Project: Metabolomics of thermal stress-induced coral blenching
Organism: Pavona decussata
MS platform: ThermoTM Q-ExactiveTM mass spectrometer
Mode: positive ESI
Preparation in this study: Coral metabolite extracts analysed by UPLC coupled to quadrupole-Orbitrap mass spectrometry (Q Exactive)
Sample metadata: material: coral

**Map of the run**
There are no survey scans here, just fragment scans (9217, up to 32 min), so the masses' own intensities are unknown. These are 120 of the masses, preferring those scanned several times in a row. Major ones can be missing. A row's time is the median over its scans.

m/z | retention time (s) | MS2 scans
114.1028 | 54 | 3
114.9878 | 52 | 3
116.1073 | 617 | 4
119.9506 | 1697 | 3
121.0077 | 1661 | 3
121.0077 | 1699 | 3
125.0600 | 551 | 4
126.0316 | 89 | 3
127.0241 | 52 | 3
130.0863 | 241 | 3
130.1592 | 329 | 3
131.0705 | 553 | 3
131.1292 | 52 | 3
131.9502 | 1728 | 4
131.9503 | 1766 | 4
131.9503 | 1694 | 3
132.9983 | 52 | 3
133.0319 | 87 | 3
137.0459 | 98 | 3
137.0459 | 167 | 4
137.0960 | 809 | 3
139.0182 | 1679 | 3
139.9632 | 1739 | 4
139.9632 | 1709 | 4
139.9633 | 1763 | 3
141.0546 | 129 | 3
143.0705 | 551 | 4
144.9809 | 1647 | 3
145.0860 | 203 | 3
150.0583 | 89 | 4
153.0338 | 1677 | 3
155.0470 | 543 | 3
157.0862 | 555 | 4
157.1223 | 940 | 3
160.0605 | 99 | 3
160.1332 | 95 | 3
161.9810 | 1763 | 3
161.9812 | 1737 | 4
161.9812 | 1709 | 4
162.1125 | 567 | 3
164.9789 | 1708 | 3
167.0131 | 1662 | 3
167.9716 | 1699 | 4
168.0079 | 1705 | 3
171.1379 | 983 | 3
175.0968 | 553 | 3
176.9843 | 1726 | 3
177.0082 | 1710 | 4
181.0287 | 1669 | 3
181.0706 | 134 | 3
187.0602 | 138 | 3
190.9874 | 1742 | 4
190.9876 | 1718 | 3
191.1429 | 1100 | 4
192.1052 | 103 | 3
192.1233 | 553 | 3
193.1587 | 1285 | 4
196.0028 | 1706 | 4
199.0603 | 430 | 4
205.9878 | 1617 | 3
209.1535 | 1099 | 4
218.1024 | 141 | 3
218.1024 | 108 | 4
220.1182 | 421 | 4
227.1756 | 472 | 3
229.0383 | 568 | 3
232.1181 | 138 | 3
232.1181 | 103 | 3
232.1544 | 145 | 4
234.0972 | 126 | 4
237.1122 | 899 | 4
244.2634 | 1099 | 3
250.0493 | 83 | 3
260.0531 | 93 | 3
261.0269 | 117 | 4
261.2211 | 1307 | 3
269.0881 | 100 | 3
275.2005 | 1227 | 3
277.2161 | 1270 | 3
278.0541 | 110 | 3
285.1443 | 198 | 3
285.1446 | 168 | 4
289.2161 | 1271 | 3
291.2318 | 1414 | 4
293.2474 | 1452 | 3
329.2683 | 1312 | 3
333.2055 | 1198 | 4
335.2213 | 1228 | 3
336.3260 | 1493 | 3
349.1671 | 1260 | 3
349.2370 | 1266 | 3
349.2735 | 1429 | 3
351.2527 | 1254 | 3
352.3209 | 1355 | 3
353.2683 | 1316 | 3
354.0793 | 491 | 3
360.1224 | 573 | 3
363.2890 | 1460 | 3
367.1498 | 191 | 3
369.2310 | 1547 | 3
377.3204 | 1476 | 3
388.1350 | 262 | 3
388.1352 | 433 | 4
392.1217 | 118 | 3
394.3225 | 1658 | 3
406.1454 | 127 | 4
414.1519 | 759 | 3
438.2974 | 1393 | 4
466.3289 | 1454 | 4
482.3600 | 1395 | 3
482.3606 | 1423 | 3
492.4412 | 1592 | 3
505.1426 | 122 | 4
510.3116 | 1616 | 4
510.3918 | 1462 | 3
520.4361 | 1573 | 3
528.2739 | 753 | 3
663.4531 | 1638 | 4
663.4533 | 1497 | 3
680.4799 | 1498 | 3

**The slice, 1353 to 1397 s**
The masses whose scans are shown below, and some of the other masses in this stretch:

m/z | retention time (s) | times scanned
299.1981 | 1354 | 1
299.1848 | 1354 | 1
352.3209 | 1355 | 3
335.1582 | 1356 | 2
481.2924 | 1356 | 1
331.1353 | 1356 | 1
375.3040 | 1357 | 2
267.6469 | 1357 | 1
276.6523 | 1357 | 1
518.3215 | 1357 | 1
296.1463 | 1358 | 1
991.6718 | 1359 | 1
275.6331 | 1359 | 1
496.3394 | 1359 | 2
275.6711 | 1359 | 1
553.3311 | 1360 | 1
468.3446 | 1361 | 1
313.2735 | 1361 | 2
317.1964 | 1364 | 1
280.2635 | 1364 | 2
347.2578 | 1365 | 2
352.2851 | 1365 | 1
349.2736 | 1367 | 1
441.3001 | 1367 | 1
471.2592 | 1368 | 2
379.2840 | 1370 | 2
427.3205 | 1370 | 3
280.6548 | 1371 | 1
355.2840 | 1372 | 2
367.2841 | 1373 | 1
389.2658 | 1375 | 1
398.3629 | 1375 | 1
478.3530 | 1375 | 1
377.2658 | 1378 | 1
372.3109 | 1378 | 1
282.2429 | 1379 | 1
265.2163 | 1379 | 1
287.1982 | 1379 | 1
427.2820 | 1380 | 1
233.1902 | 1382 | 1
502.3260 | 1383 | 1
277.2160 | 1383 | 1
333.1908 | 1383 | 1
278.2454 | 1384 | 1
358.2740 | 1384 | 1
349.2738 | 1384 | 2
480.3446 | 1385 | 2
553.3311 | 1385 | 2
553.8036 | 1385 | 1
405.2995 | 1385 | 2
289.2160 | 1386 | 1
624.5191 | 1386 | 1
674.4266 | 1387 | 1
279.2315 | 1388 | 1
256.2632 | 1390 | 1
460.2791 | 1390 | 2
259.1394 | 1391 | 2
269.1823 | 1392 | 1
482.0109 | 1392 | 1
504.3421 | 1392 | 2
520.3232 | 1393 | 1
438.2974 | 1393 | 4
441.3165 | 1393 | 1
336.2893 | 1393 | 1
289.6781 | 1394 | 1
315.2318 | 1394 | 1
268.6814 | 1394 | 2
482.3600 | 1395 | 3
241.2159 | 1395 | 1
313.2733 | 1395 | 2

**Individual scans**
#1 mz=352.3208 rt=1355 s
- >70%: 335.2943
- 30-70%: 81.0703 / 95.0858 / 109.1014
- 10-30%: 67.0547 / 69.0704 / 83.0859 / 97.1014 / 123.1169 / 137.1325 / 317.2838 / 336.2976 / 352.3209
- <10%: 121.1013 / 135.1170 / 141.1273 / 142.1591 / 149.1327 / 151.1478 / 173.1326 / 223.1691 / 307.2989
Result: Ion formula C22H42NO2+; adduct and structure open.
Fragment ions: m/z 67.0547 C5H7+; m/z 69.0704 C5H9+; m/z 81.0703 C6H9+; m/z 83.0859 C6H11+; m/z 95.0858 C7H11+; m/z 97.1014 C7H13+; m/z 109.1014 C8H13+; m/z 121.1013 C9H13+; m/z 123.1169 C9H15+; m/z 135.1170 C10H15+; m/z 137.1325 C10H17+; m/z 141.1273 C9H17O+; m/z 142.1591 C9H20N+; m/z 149.1327 C11H17+; m/z 151.1478 C11H19+; m/z 173.1326 C13H17+; m/z 223.1691 C14H23O2+; m/z 317.2838 C22H37O+ loss of H2O + NH3; m/z 335.2943 C22H39O2+ loss of NH3; m/z 352.3209 C22H42NO2+ precursor

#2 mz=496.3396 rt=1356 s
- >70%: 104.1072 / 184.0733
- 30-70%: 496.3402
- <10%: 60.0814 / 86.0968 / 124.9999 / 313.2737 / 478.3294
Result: [M+H]+ of LPC 16:0, C24H50NO7P (rule-based lipid annotation).
Fragment ions: m/z 86.0968 C5H12N+; m/z 104.1072 C5H14NO+; m/z 184.0733 C5H15NO4P+; m/z 478.3294 C24H49NO6P+ loss of H2O; m/z 496.3402 C24H51NO7P+ precursor

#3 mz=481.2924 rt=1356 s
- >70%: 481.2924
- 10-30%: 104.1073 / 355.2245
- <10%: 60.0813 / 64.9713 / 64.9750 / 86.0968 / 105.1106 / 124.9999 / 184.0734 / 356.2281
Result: C28H42NaO5+; most likely C28H42O5 as [M+Na]+. No structure assigned. Likely class: Prenol lipids. Another ion of the same compound would help confirm this.
Fragment ions: m/z 355.2245 C21H32NaO3+; m/z 481.2924 C28H42NaO5+ precursor

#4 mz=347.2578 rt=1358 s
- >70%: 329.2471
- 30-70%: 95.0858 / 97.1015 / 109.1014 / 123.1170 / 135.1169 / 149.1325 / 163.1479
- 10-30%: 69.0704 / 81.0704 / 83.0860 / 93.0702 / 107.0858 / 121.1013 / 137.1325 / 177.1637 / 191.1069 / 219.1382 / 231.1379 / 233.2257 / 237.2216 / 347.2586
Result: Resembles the [M+H-H2O]+ spectrum of FA 20:3 (m/z 289.2526); the precursor differs by +C2H2O2. (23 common, 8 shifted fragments) Ion formula C22H35O3+. The link is tentative.
Fragment ions: m/z 69.0704 C5H9+; m/z 81.0704 C6H9+; m/z 83.0860 C6H11+; m/z 93.0702 C7H9+; m/z 95.0858 C7H11+; m/z 97.1015 C7H13+; m/z 107.0858 C8H11+; m/z 109.1014 C8H13+; m/z 121.1013 C9H13+; m/z 123.1170 C9H15+; m/z 135.1169 C10H15+; m/z 137.1325 C10H17+; m/z 149.1325 C11H17+; m/z 163.1479 C12H19+; m/z 177.1637 C13H21+; m/z 191.1069 C12H15O2+; m/z 219.1382 C14H19O2+; m/z 231.1379 C15H19O2+; m/z 329.2471 C22H33O2+ loss of H2O; m/z 347.2586 C22H35O3+ precursor

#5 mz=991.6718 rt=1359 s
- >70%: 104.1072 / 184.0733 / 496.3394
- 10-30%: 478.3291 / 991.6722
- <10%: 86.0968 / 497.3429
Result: Appears at about the same time as scan 2, and the two masses fit one molecule, C24H50NO7P, as [M+H]+ there and [2M+H]+ here. That would make the ion C48H101N2O14P2+.
Fragment ions: m/z 86.0968 C5H12N+; m/z 104.1072 C5H14NO+; m/z 184.0733 C5H15NO4P+; m/z 478.3291 C24H49NO6P+; m/z 991.6722 C48H101N2O14P2+ precursor

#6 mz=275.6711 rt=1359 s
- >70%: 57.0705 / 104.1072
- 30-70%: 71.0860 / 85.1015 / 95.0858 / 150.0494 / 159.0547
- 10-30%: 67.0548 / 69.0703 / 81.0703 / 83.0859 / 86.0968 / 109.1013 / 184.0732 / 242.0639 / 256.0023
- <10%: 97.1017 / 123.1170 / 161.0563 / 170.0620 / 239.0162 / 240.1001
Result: Fragments with one fitting formula: 71.0860 C5H11+, 69.0703 C5H9+, 67.0548 C5H7+, 57.0705 C4H9+. No formula scored well. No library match.

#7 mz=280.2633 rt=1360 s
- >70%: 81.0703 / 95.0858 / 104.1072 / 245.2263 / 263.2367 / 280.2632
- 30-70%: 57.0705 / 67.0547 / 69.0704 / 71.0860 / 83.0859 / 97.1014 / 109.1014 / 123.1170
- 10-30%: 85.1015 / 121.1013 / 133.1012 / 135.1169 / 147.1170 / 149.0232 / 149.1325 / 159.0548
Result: Ion formula C18H34NO+; adduct and structure open.
Fragment ions: m/z 57.0705 C4H9+; m/z 67.0547 C5H7+; m/z 69.0704 C5H9+; m/z 71.0860 C5H11+; m/z 81.0703 C6H9+; m/z 83.0859 C6H11+; m/z 85.1015 C6H13+; m/z 95.0858 C7H11+; m/z 97.1014 C7H13+; m/z 104.1072 C5H14NO+; m/z 109.1014 C8H13+; m/z 121.1013 C9H13+; m/z 123.1170 C9H15+; m/z 133.1012 C10H13+; m/z 135.1169 C10H15+; m/z 147.1170 C11H15+; m/z 149.1325 C11H17+; m/z 245.2263 C18H29+ loss of H2O + NH3; m/z 263.2367 C18H31O+ loss of NH3; m/z 280.2632 C18H34NO+ precursor

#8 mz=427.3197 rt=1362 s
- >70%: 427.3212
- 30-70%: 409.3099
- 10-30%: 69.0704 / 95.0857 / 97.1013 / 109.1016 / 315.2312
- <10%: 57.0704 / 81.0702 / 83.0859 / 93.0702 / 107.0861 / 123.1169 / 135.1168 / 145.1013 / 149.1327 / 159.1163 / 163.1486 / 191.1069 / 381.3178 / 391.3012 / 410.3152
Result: Ion formula C28H43O3+; adduct and structure open.
Fragment ions: m/z 57.0704 C4H9+; m/z 69.0704 C5H9+; m/z 81.0702 C6H9+; m/z 83.0859 C6H11+; m/z 93.0702 C7H9+; m/z 95.0857 C7H11+; m/z 97.1013 C7H13+; m/z 107.0861 C8H11+; m/z 109.1016 C8H13+; m/z 123.1169 C9H15+; m/z 135.1168 C10H15+; m/z 145.1013 C11H13+; m/z 149.1327 C11H17+; m/z 159.1163 C12H15+; m/z 163.1486 C12H19+; m/z 191.1069 C12H15O2+; m/z 391.3012 C28H39O+ loss of 2 H2O; m/z 409.3099 C28H41O2+ loss of H2O; m/z 427.3212 C28H43O3+ precursor

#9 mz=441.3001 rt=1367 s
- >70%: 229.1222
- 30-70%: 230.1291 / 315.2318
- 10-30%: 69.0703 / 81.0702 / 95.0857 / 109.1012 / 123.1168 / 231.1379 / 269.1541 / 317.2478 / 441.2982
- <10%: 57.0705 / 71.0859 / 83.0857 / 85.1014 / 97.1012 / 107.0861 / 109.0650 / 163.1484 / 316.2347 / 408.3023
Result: Tentative composition C28H41O4+.
Fragment ions: m/z 57.0705 C4H9+; m/z 69.0703 C5H9+; m/z 71.0859 C5H11+; m/z 81.0702 C6H9+; m/z 83.0857 C6H11+; m/z 85.1014 C6H13+; m/z 95.0857 C7H11+; m/z 97.1012 C7H13+; m/z 107.0861 C8H11+; m/z 109.0650 C7H9O+; m/z 109.1012 C8H13+; m/z 123.1168 C9H15+; m/z 163.1484 C12H19+; m/z 229.1222 C15H17O2+; m/z 231.1379 C15H19O2+; m/z 269.1541 C18H21O2+; m/z 315.2318 C21H31O2+; m/z 317.2478 C21H33O2+; m/z 441.2982 C28H41O4+ precursor

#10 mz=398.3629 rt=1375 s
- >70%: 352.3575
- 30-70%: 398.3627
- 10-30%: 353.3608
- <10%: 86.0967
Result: C24H48NO3+; most likely C24H47NO3 as [M+H]+. No structure assigned. Likely class: Carboxylic acids and derivatives.
Fragment ions: m/z 352.3575 C23H46NO+ loss of CH2O2; m/z 398.3627 C24H48NO3+ precursor

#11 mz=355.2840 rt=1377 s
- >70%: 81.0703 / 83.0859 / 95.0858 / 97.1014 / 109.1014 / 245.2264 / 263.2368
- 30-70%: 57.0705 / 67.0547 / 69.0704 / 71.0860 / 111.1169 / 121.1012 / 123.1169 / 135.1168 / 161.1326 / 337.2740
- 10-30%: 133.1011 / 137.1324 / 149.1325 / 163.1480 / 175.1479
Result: Level 3: C21H38O4 | [M+H]+ | MG 18:2 or isomer. The chain is known only by its carbons and double bonds. (monoacylglycerol).
Fragment ions: m/z 81.0703 C6H9+; m/z 83.0859 C6H11+; m/z 95.0858 C7H11+; m/z 97.1014 C7H13+; m/z 109.1014 C8H13+; m/z 111.1169 C8H15+; m/z 121.1012 C9H13+; m/z 123.1169 C9H15+; m/z 133.1011 C10H13+; m/z 135.1168 C10H15+; m/z 137.1324 C10H17+; m/z 149.1325 C11H17+; m/z 161.1326 C12H17+; m/z 163.1480 C12H19+; m/z 175.1479 C13H19+; m/z 245.2264 C18H29+; m/z 263.2368 C18H31O+ loss of C3H8O3; m/z 337.2740 C21H37O3+ loss of H2O

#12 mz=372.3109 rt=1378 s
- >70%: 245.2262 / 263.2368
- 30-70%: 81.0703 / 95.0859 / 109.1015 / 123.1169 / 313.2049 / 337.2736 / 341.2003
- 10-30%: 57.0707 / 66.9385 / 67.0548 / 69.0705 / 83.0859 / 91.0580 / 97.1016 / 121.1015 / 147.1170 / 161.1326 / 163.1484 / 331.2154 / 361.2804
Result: Ion formula C21H42NO4+; adduct and structure open.
Fragment ions: m/z 57.0707 C4H9+; m/z 67.0548 C5H7+; m/z 69.0705 C5H9+; m/z 81.0703 C6H9+; m/z 83.0859 C6H11+; m/z 95.0859 C7H11+; m/z 97.1016 C7H13+; m/z 109.1015 C8H13+; m/z 121.1015 C9H13+; m/z 123.1169 C9H15+; m/z 147.1170 C11H15+; m/z 161.1326 C12H17+; m/z 163.1484 C12H19+; m/z 245.2262 C18H29+; m/z 263.2368 C18H31O+; m/z 337.2736 C21H37O3+ loss of H2O + NH3

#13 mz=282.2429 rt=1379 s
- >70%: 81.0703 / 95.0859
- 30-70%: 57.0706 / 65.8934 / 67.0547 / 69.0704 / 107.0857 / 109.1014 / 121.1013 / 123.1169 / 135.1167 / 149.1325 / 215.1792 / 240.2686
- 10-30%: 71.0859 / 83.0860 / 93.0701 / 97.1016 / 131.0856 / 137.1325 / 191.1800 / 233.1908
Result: Ion formula C17H32NO2+; adduct and structure open.
Fragment ions: m/z 57.0706 C4H9+; m/z 67.0547 C5H7+; m/z 69.0704 C5H9+; m/z 71.0859 C5H11+; m/z 81.0703 C6H9+; m/z 83.0860 C6H11+; m/z 93.0701 C7H9+; m/z 95.0859 C7H11+; m/z 97.1016 C7H13+; m/z 107.0857 C8H11+; m/z 109.1014 C8H13+; m/z 121.1013 C9H13+; m/z 123.1169 C9H15+; m/z 131.0856 C10H11+; m/z 135.1167 C10H15+; m/z 137.1325 C10H17+; m/z 149.1325 C11H17+; m/z 191.1800 C14H23+ loss of C3H9NO2; m/z 215.1792 C16H23+; m/z 233.1908 C16H25O+

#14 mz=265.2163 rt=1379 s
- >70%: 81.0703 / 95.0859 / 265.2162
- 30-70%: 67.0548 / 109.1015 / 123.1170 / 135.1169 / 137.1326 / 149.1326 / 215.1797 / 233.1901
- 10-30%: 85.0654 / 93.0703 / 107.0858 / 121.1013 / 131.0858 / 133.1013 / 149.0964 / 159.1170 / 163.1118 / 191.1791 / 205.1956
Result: Ion formula C17H29O2+; adduct and structure open.
Fragment ions: m/z 67.0548 C5H7+; m/z 81.0703 C6H9+; m/z 85.0654 C5H9O+; m/z 93.0703 C7H9+; m/z 95.0859 C7H11+; m/z 107.0858 C8H11+; m/z 109.1015 C8H13+; m/z 121.1013 C9H13+; m/z 123.1170 C9H15+; m/z 131.0858 C10H11+; m/z 133.1013 C10H13+; m/z 135.1169 C10H15+; m/z 137.1326 C10H17+; m/z 149.0964 C10H13O+; m/z 149.1326 C11H17+; m/z 163.1118 C11H15O+; m/z 191.1791 C14H23+ loss of C3H6O2; m/z 205.1956 C15H25+ loss of C2H4O2; m/z 215.1797 C16H23+; m/z 233.1901 C16H25O+ loss of CH4O; m/z 265.2162 C17H29O2+ precursor

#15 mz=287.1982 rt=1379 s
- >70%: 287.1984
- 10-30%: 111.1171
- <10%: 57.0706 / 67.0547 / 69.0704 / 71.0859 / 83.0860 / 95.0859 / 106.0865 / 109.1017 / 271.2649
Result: A weak lead: FA 16:3 methyl ester, C17H28O2, [M+Na]+. Another ion of the same compound would help confirm this.
Fragment ions: m/z 57.0706 C4H9+; m/z 67.0547 C5H7+; m/z 69.0704 C5H9+; m/z 71.0859 C5H11+; m/z 83.0860 C6H11+; m/z 95.0859 C7H11+; m/z 109.1017 C8H13+; m/z 111.1171 C8H15+; m/z 287.1984 C17H28NaO2+ precursor

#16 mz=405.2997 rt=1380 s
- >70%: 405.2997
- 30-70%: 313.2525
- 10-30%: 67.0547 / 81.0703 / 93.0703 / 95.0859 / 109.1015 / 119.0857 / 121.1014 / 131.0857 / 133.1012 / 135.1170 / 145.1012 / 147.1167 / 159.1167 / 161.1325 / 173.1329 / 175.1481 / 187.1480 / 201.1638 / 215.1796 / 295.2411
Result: Ion formula C25H41O4+; adduct and structure open. Likely class: Glycerolipids.
Fragment ions: m/z 67.0547 C5H7+; m/z 81.0703 C6H9+; m/z 93.0703 C7H9+; m/z 95.0859 C7H11+; m/z 109.1015 C8H13+; m/z 119.0857 C9H11+; m/z 121.1014 C9H13+; m/z 131.0857 C10H11+; m/z 133.1012 C10H13+; m/z 135.1170 C10H15+; m/z 145.1012 C11H13+; m/z 147.1167 C11H15+; m/z 159.1167 C12H15+; m/z 161.1325 C12H17+; m/z 173.1329 C13H17+; m/z 175.1481 C13H19+; m/z 187.1480 C14H19+; m/z 201.1638 C15H21+; m/z 215.1796 C16H23+; m/z 313.2525 C22H33O+ loss of C3H8O3; m/z 405.2997 C25H41O4+ precursor

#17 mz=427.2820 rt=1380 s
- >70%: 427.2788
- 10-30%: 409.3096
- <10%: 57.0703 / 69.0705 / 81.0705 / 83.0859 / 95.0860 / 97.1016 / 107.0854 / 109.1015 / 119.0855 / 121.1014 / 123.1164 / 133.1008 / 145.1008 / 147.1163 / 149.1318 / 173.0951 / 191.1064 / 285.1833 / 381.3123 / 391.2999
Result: Fragments with one fitting formula: 123.1164 C9H15+, 121.1014 C9H13+, 119.0855 C9H11+, 109.1015 C8H13+, 107.0854 C8H11+, 97.1016 C7H13+, 95.0860 C7H11+, 83.0859 C6H11+, 81.0705 C6H9+, 69.0705 C5H9+, 57.0703 C4H9+. No formula scored well. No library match.

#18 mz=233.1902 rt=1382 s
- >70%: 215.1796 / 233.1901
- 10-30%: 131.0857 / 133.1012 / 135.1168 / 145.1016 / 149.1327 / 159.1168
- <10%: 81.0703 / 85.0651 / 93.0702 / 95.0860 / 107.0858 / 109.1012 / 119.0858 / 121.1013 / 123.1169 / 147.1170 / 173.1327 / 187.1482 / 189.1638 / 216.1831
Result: Ion formula C16H25O+; adduct and structure open.
Fragment ions: m/z 81.0703 C6H9+; m/z 85.0651 C5H9O+; m/z 93.0702 C7H9+; m/z 95.0860 C7H11+; m/z 107.0858 C8H11+; m/z 109.1012 C8H13+; m/z 119.0858 C9H11+; m/z 121.1013 C9H13+; m/z 123.1169 C9H15+; m/z 131.0857 C10H11+; m/z 133.1012 C10H13+; m/z 135.1168 C10H15+ loss of C6H10O; m/z 145.1016 C11H13+ loss of C5H12O; m/z 147.1170 C11H15+ loss of C5H10O; m/z 149.1327 C11H17+ loss of C5H8O; m/z 159.1168 C12H15+ loss of C4H10O; m/z 173.1327 C13H17+ loss of C3H8O; m/z 187.1482 C14H19+ loss of C2H6O; m/z 189.1638 C14H21+ loss of C2H4O; m/z 215.1796 C16H23+ loss of H2O; m/z 233.1901 C16H25O+ precursor

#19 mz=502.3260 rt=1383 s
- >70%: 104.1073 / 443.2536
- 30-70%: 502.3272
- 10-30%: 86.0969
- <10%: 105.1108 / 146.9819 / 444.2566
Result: C24H50NNaO6P+; most likely C24H50NO6P as [M+Na]+. No structure assigned. Likely class: Glycerophospholipids.
Fragment ions: m/z 86.0969 C5H12N+; m/z 104.1073 C5H14NO+; m/z 443.2536 C21H41NaO6P+ loss of C3H9N; m/z 502.3272 C24H50NNaO6P+ precursor

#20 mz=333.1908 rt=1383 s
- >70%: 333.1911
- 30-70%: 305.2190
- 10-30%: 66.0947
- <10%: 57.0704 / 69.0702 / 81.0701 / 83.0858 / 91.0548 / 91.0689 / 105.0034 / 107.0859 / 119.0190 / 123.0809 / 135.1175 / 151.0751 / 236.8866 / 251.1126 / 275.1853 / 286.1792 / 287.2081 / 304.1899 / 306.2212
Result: Fragments with one fitting formula: 135.1175 C10H15+, 123.0809 C8H11O+, 107.0859 C8H11+, 91.0548 C7H7+, 83.0858 C6H11+, 81.0701 C6H9+, 69.0702 C5H9+, 57.0704 C4H9+. No formula scored well. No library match.

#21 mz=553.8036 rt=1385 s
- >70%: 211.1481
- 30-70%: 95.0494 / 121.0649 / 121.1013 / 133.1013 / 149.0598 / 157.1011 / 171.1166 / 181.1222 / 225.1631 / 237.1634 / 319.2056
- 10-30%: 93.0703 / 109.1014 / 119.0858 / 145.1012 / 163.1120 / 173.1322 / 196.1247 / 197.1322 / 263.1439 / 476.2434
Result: Fragments with one fitting formula: 173.1322 C13H17+, 171.1166 C13H15+, 163.1120 C11H15O+, 157.1011 C12H13+, 145.1012 C11H13+, 133.1013 C10H13+, 121.1013 C9H13+, 121.0649 C8H9O+, 119.0858 C9H11+, 109.1014 C8H13+, 95.0494 C6H7O+, 93.0703 C7H9+. No formula scored well. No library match.

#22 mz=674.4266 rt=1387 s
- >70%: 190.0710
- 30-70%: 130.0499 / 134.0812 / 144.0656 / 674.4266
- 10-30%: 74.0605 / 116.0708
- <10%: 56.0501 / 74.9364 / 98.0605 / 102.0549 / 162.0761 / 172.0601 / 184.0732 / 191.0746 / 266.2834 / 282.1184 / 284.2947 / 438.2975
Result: Formula candidates: C38H60NO9+, score 0.67. Top candidate: [M+H]+ of C38H59NO9. Assuming C38H60NO9+: assigned ions: 282.1184 C10H20NO8+, 190.0710 C7H12NO5+, 162.0761 C6H12NO4+, 144.0656 C6H10NO3+, 134.0812 C5H12NO3+, 130.0499 C5H8NO3+, 116.0708 C5H10NO2+, 74.0605 C3H8NO+, 56.0501 C3H6N+. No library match.

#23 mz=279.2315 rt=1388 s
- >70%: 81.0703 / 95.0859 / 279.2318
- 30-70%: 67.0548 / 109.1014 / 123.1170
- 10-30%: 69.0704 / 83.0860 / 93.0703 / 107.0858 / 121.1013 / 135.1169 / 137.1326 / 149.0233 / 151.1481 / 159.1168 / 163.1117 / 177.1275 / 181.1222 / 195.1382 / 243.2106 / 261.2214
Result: Ion formula C18H31O2+; adduct and structure open. Likely class: Fatty Acyls.
Fragment ions: m/z 67.0548 C5H7+; m/z 69.0704 C5H9+; m/z 81.0703 C6H9+; m/z 83.0860 C6H11+; m/z 93.0703 C7H9+; m/z 95.0859 C7H11+; m/z 107.0858 C8H11+; m/z 109.1014 C8H13+; m/z 121.1013 C9H13+; m/z 123.1170 C9H15+; m/z 135.1169 C10H15+; m/z 137.1326 C10H17+; m/z 151.1481 C11H19+; m/z 163.1117 C11H15O+; m/z 177.1275 C12H17O+; m/z 181.1222 C11H17O2+ loss of C7H14; m/z 195.1382 C12H19O2+ loss of C6H12; m/z 243.2106 C18H27+ loss of 2 H2O; m/z 261.2214 C18H29O+ loss of H2O; m/z 279.2318 C18H31O2+ precursor

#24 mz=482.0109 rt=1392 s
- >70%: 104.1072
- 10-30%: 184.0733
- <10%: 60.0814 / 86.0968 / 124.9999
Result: Fragments with one fitting formula: 104.1072 C5H14NO+, 86.0968 C5H12N+. No formula scored well. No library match.

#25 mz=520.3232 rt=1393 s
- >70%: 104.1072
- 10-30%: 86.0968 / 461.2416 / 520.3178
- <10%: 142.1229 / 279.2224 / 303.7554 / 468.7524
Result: Fragments with one fitting formula: 104.1072 C5H14NO+, 86.0968 C5H12N+. No formula scored well. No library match.

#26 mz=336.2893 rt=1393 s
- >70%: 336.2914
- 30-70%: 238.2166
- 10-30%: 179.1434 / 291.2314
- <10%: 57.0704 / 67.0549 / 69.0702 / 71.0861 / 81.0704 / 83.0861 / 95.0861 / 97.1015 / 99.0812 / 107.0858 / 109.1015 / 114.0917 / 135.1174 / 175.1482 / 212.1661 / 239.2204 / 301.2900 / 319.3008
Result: Ion formula C21H38NO2+; adduct and structure open.
Fragment ions: m/z 57.0704 C4H9+; m/z 67.0549 C5H7+; m/z 69.0702 C5H9+; m/z 71.0861 C5H11+; m/z 81.0704 C6H9+; m/z 83.0861 C6H11+; m/z 95.0861 C7H11+; m/z 97.1015 C7H13+; m/z 99.0812 C6H11O+; m/z 107.0858 C8H11+; m/z 109.1015 C8H13+; m/z 114.0917 C6H12NO+; m/z 135.1174 C10H15+; m/z 175.1482 C13H19+; m/z 179.1434 C12H19O+; m/z 238.2166 C15H28NO+ loss of C6H10O; m/z 291.2314 C19H31O2+ loss of C2H7N; m/z 336.2914 C21H38NO2+ precursor

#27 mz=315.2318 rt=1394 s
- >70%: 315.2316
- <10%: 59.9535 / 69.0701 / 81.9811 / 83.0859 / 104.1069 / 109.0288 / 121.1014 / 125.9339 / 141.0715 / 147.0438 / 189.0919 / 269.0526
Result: Tentative composition C21H31O2+.
Possible structures (probability): CC(C)(C)CC1CC(Oc2ccc3cc(C(C)(C)C)oc3c2)C1 as [M+H]+ (0.13); Cc1ccc(OC(=O)C2CCC(C3CCC(C)CC3)CC2)cc1 as [M+H]+ (0.06); 3-(4-dodecoxyphenyl)prop-2-enoic acid, CCCCCCCCCCCCOc1ccc(C=CC(=O)O)cc1 as [M+H-H2O]+ (0.05); other (0.76)
Fragment ions: m/z 69.0701 C5H9+; m/z 83.0859 C6H11+; m/z 109.0288 C6H5O2+; m/z 121.1014 C9H13+; m/z 147.0438 C9H7O2+; m/z 189.0919 C12H13O2+; m/z 315.2316 C21H31O2+ precursor

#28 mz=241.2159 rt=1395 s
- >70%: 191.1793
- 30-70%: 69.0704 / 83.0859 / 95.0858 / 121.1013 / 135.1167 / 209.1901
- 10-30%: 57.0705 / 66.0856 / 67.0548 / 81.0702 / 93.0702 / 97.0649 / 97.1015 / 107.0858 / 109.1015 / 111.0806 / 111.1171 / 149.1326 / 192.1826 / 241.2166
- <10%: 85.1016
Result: C15H29O2+; most likely C15H28O2 as [M+H]+. No structure assigned. Likely class: Fatty Acyls.
Fragment ions: m/z 57.0705 C4H9+; m/z 67.0548 C5H7+; m/z 69.0704 C5H9+; m/z 81.0702 C6H9+; m/z 83.0859 C6H11+; m/z 85.1016 C6H13+; m/z 93.0702 C7H9+; m/z 95.0858 C7H11+; m/z 97.0649 C6H9O+; m/z 97.1015 C7H13+; m/z 107.0858 C8H11+; m/z 109.1015 C8H13+; m/z 111.0806 C7H11O+; m/z 111.1171 C8H15+; m/z 121.1013 C9H13+; m/z 191.1793 C14H23+; m/z 209.1901 C14H25O+ loss of CH4O; m/z 241.2166 C15H29O2+ precursor

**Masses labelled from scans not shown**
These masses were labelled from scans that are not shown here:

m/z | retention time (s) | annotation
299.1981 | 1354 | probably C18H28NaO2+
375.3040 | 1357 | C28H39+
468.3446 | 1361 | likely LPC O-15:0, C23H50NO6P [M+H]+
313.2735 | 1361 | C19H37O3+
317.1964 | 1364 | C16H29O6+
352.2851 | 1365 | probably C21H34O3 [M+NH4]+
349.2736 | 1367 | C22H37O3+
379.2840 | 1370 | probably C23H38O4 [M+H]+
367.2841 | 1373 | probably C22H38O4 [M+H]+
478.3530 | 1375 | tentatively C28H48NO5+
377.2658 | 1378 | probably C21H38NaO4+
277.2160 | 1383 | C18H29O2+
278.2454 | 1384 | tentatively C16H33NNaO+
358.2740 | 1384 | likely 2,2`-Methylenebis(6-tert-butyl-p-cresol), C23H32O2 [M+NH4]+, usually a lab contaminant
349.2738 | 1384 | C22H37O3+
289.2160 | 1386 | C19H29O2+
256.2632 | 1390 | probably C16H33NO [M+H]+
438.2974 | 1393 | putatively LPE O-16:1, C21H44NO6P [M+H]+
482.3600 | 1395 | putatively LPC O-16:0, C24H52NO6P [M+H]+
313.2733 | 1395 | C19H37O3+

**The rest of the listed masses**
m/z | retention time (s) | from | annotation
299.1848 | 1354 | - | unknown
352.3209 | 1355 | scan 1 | C22H42NO2+
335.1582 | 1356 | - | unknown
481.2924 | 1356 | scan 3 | probably C28H42O5 [M+Na]+
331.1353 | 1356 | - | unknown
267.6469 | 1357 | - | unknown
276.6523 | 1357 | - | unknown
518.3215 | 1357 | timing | probably [M+Na]+ of the molecule that gives 496.3394 (LPC 16:0)
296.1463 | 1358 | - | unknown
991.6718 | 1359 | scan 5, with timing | probably [2M+H]+ of the molecule that gives 496.3394 (LPC 16:0)
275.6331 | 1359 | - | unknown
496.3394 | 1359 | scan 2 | LPC 16:0, C24H50NO7P [M+H]+
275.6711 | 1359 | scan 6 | unknown
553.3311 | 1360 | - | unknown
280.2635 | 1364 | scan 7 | C18H34NO+
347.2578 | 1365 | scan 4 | C22H35O3+
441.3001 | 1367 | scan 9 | tentatively C28H41O4+
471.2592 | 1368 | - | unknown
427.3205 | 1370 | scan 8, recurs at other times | C28H43O3+ (perhaps background, or a peak's tail)
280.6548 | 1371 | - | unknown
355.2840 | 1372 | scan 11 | tentatively MG 18:2 or an isomer, C21H38O4 [M+H]+
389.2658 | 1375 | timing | probably [M+Na]+ of the molecule that gives 367.2841 (C22H38O4)
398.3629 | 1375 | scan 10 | probably C24H47NO3 [M+H]+
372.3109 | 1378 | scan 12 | C21H42NO4+
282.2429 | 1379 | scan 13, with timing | probably [M+NH4]+ of the molecule that gives 287.1982 (tentatively FA 16:3 methyl ester)
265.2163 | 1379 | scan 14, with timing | probably [M+H]+ of the molecule that gives 287.1982 (tentatively FA 16:3 methyl ester)
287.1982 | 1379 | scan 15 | tentatively FA 16:3 methyl ester, C17H28O2 [M+Na]+
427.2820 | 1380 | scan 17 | unknown
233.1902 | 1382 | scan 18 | C16H25O+
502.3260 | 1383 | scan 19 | probably C24H50NO6P [M+Na]+
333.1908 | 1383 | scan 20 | unknown
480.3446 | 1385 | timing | probably [M+H]+ of the molecule that gives 502.3260 (C24H50NO6P)
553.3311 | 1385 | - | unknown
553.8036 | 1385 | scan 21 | unknown
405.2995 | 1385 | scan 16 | C25H41O4+
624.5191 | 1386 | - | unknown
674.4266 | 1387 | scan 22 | unknown
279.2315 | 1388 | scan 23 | C18H31O2+
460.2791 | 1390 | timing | probably [M+Na]+ of the molecule that gives 438.2974 (putatively LPE O-16:1)
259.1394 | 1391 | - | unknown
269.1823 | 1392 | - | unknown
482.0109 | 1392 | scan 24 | unknown
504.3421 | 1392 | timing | probably [M+Na]+ of the molecule that gives 482.3600 (putatively LPC O-16:0)
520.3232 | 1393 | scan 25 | unknown
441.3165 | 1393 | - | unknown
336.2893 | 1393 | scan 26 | C21H38NO2+
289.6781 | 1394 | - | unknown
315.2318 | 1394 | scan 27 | tentatively C21H31O2+
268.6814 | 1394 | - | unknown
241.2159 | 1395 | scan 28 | probably C15H28O2 [M+H]+

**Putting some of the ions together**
- At 1359 s, 3 masses probably come from one molecule, LPC 16:0 (C24H50NO7P): 496.3394 [M+H]+, 518.3215 [M+Na]+ and 991.6718 [2M+H]+.
- At 1373 s, 2 masses probably come from one molecule, C22H38O4: 367.2841 [M+H]+ and 389.2658 [M+Na]+.
- At 1379 s, 3 masses probably come from one molecule, tentatively FA 16:3 methyl ester (C17H28O2): 287.1982 [M+Na]+, 265.2163 [M+H]+ and 282.2429 [M+NH4]+.
- At 1383 s, 2 masses probably come from one molecule, C24H50NO6P: 502.3260 [M+Na]+ and 480.3446 [M+H]+.
- At 1393 s, 2 masses probably come from one molecule, putatively LPE O-16:1 (C21H44NO6P): 438.2974 [M+H]+ and 460.2791 [M+Na]+.
- At 1395 s, 2 masses probably come from one molecule, putatively LPC O-16:0 (C24H52NO6P): 482.3600 [M+H]+ and 504.3421 [M+Na]+.